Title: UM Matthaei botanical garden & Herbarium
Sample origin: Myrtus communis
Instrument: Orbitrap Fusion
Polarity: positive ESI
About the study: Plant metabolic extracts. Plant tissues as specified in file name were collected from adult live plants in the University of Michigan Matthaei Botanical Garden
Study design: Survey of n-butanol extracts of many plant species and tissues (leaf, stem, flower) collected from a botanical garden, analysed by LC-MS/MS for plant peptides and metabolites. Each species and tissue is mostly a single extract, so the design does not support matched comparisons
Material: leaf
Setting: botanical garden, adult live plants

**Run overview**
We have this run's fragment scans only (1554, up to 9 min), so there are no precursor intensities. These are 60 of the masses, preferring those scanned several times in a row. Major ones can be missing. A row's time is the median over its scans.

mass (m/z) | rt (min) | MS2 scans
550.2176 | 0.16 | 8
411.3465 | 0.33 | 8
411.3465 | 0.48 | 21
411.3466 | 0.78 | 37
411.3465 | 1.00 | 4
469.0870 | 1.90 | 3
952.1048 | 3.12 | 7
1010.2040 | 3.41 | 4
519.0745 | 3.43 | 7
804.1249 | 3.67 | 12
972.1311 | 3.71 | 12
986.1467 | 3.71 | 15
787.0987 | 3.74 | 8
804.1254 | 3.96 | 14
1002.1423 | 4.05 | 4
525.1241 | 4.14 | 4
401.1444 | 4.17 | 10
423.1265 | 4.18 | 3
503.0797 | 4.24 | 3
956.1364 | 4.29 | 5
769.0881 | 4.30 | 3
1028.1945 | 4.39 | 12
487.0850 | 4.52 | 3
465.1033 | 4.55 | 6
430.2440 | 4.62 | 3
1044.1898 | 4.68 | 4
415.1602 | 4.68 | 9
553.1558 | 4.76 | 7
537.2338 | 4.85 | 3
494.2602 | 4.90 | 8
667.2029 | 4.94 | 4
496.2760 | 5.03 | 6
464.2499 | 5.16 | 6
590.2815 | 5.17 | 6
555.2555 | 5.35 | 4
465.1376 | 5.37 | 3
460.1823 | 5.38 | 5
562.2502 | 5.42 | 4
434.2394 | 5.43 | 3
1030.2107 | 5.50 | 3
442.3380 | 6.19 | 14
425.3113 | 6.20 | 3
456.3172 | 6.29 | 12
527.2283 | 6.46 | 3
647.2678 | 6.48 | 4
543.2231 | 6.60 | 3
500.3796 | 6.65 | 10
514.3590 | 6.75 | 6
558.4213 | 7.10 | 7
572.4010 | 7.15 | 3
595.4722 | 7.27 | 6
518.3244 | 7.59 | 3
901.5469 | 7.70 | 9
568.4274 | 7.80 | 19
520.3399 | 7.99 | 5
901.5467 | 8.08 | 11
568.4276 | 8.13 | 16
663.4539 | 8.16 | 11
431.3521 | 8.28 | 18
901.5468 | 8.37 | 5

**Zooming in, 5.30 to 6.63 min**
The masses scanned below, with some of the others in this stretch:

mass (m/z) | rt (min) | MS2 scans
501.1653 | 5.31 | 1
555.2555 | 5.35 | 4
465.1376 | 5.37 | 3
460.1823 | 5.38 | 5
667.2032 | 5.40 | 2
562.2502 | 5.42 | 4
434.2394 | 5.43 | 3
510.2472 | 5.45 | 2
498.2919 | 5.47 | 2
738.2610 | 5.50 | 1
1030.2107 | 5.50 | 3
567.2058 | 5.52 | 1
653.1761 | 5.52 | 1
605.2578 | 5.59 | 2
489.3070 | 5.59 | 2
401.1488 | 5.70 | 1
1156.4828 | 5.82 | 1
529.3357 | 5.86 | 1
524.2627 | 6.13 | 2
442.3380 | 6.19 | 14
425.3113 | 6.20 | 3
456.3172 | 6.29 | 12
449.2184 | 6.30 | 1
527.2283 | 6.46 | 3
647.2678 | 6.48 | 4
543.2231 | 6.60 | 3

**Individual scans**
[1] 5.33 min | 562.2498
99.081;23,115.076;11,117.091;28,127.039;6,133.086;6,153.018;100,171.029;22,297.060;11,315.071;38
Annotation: Likely formula C25H36O13 ([M+NH4]+, ion C25H40NO13+). (p = 0.98).
Peak formulas, by exact mass: 315.071: C13H15O9+ | 297.060: C13H13O8+ | 171.029: C7H7O5+ | 153.018: C7H5O4+ | 133.086: C6H13O3+ | 127.039: C6H7O3+ | 117.091: C6H13O2+ | 115.076: C6H11O2+ | 99.081: C6H11O+

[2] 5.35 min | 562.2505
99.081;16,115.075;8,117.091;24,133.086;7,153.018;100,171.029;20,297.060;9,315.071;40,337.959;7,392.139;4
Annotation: Likely formula C25H36O13 ([M+NH4]+, ion C25H40NO13+). (p = 0.98).
Peak formulas, by exact mass: 315.071: C13H15O9+ | 297.060: C13H13O8+ | 171.029: C7H7O5+ | 153.018: C7H5O4+ | 133.086: C6H13O3+ | 117.091: C6H13O2+ | 115.075: C6H11O2+ | 99.081: C6H11O+

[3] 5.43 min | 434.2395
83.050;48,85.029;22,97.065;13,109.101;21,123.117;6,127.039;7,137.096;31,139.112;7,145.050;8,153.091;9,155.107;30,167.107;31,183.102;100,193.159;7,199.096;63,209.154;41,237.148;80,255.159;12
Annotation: Likely formula C20H32O9 ([M+NH4]+, ion C20H36NO9+). (p = 0.93).
Peak formulas, by exact mass: 255.159: C14H23O4+ loss of C6H13NO5 | 237.148: C14H21O3+ loss of C6H15NO6 | 209.154: C13H21O2+ | 199.096: C10H15O4+ | 193.159: C13H21O+ | 183.102: C10H15O3+ | 167.107: C10H15O2+ | 155.107: C9H15O2+ | 153.091: C9H13O2+ | 145.050: C6H9O4+ | 139.112: C9H15O+ | 137.096: C9H13O+ | 127.039: C6H7O3+ | 123.117: C9H15+ | 109.101: C8H13+ | 97.065: C6H9O+ | 85.029: C4H5O2+ | 83.050: C5H7O+

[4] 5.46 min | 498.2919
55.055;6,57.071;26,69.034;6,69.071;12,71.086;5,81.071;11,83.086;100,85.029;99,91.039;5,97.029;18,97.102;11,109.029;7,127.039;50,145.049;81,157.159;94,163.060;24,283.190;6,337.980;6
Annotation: Likely formula C22H40O11 ([M+NH4]+, ion C22H44NO11+). (p = 0.99).
Ranked candidates for C22H40O11 [M+NH4]+: CC(C)=CCCC(C)CCOC1OC(CO)C(OC2OC(CO)C(O)C(O)C2O)C(O)C1O: 8% | CC1CCC(C(C)C)C(OC2OC(CO)C(O)C(O)C2OC2OC(CO)C(O)C(O)C2O)C1: 4% | something else: 88%
Peak formulas, by exact mass: 163.060: C6H11O5+ | 157.159: C10H21O+ | 145.049: C6H9O4+ | 127.039: C6H7O3+ | 109.029: C6H5O2+ | 97.102: C7H13+ | 97.029: C5H5O2+ | 91.039: C3H7O3+ | 85.029: C4H5O2+ | 83.086: C6H11+ | 81.071: C6H9+ | 71.086: C5H11+ | 69.071: C5H9+ | 69.034: C4H5O+ | 57.071: C4H9+ | 55.055: C4H7+

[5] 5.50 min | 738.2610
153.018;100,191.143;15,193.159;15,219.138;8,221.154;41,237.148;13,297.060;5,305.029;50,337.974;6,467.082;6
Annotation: Tentative formulas, best first: C34H44NO17+, score 0.64. Assuming C34H44NO17+: fragment formulas: 467.082 C20H19O13+, 305.029 C14H9O8+, 297.060 C13H13O8+, 237.148 C14H21O3+, 221.154 C14H21O2+, 219.138 C14H19O2+, 193.159 C13H21O+, 191.143 C13H19O+, 153.018 C7H5O4+. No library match.

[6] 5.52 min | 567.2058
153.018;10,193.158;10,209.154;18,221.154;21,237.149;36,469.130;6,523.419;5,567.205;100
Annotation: Likely formula C25H36O13 ([M+Na]+, ion C25H36NaO13+). This ion alone may not settle the call. (p = 0.92).
Peak formulas, by exact mass: 567.205: C25H36NaO13+ (precursor) | 237.149: C14H21O3+ | 221.154: C14H21O2+ | 209.154: C13H21O2+ | 193.158: C13H21O+ | 153.018: C7H5O4+

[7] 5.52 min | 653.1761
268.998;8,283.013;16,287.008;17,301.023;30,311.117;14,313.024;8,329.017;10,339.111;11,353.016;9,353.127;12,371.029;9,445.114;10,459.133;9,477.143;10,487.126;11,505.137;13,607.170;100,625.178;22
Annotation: Precursor loses CH2O2 to 607.170, C6H8O6 to 477.143. Tentative formulas, best first: C27H33N4O13S+, score 0.45. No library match.

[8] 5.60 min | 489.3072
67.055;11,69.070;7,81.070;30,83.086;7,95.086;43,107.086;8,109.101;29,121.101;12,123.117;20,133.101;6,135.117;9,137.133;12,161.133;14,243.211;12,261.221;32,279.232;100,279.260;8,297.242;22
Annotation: By mass alone: 161.133 C12H17+, 137.133 C10H17+, 135.117 C10H15+, 133.101 C10H13+, 123.117 C9H15+, 121.101 C9H13+, 109.101 C8H13+, 107.086 C8H11+, 95.086 C7H11+, 83.086 C6H11+, 81.070 C6H9+, 69.070 C5H9+, 67.055 C5H7+. Tentative formulas, best first: C25H45O9+, score 0.36. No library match.

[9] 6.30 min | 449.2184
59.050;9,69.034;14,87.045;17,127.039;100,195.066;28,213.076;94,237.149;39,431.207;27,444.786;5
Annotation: Tentative formulas, best first: C24H33O8+, score 0.75; C19H38NaO8S+, score 0.09. The first would be C24H32O8 as [M+H]+. Assuming C24H33O8+: assigned ions: 431.207 C24H31O7+, 237.149 C14H21O3+, 213.076 C10H13O5+, 195.066 C10H11O4+, 127.039 C6H7O3+, 87.045 C4H7O2+, 69.034 C4H5O+, 59.050 C3H7O+. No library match.

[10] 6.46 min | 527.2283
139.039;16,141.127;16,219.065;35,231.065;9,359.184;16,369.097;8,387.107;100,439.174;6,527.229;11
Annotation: Best ion formula, uncertain: C29H35O9+. (p = 0.58).
Peak formulas, by exact mass: 527.229: C29H35O9+ (precursor) | 387.107: C20H19O8+ loss of C9H16O | 369.097: C20H17O7+ loss of C9H18O2 | 231.065: C13H11O4+ | 219.065: C12H11O4+ | 141.127: C9H17O+ | 139.039: C7H7O3+

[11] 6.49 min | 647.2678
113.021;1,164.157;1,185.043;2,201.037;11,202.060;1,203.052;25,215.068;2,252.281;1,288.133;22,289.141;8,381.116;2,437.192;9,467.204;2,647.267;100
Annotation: Likely formula C31H44O13 ([M+Na]+, ion C31H44NaO13+). (p = 0.97). Likely class: Phenols.
Peak formulas, by exact mass: 647.267: C31H44NaO13+ (precursor) | 467.204: C25H32NaO7+ loss of C6H12O6 | 381.116: C16H22NaO9+ | 289.141: C15H22NaO4+ | 288.133: C15H21NaO4+• | 215.068: C11H12NaO3+ | 203.052: C6H12NaO6+ | 201.037: C6H10NaO6+ | 185.043: C6H10NaO5+ | 113.021: C3H6NaO3+

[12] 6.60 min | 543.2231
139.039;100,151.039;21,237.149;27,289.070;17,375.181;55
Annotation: Ion formula C29H35O10+; adduct and structure open. (p = 0.93).
Peak formulas, by exact mass: 375.181: C21H27O6+ loss of C8H8O4 | 289.070: C15H13O6+ | 237.149: C14H21O3+ | 151.039: C8H7O3+ | 139.039: C7H7O3+

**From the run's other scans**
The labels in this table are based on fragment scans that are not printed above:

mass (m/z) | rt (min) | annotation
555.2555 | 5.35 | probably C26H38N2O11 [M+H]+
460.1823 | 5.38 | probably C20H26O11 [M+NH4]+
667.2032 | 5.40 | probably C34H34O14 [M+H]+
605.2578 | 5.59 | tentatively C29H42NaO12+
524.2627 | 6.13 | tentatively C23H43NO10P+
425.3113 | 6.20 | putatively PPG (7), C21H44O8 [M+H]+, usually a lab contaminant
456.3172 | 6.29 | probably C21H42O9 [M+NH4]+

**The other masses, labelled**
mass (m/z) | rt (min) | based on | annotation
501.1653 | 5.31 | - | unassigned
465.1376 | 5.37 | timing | probably [M+Na]+ of the molecule that gives 460.1823 (C20H26O11)
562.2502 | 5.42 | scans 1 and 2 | probably C25H36O13 [M+NH4]+
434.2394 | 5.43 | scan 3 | probably C20H32O9 [M+NH4]+
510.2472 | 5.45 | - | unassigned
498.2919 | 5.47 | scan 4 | probably C22H40O11 [M+NH4]+
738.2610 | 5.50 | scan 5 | unassigned
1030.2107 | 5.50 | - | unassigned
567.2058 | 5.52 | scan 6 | probably C25H36O13 [M+Na]+
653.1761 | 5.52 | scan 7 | unassigned
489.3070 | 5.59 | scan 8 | unassigned
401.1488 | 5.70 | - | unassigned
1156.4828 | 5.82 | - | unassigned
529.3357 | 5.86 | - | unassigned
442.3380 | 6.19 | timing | probably [M+NH4]+ of the molecule that gives 425.3113 (putatively PPG (7)), usually a lab contaminant
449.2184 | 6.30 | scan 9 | unassigned
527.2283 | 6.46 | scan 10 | tentatively C29H35O9+
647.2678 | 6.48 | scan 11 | probably C31H44O13 [M+Na]+
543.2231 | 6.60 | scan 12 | C29H35O10+

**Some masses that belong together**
- At 5.38 min, 2 masses probably come from one molecule, C20H26O11: 460.1823 [M+NH4]+ and 465.1376 [M+Na]+.
- At 6.20 min, 2 masses probably come from one molecule, putatively PPG (7) (C21H44O8), usually a lab contaminant: 425.3113 [M+H]+ and 442.3380 [M+NH4]+.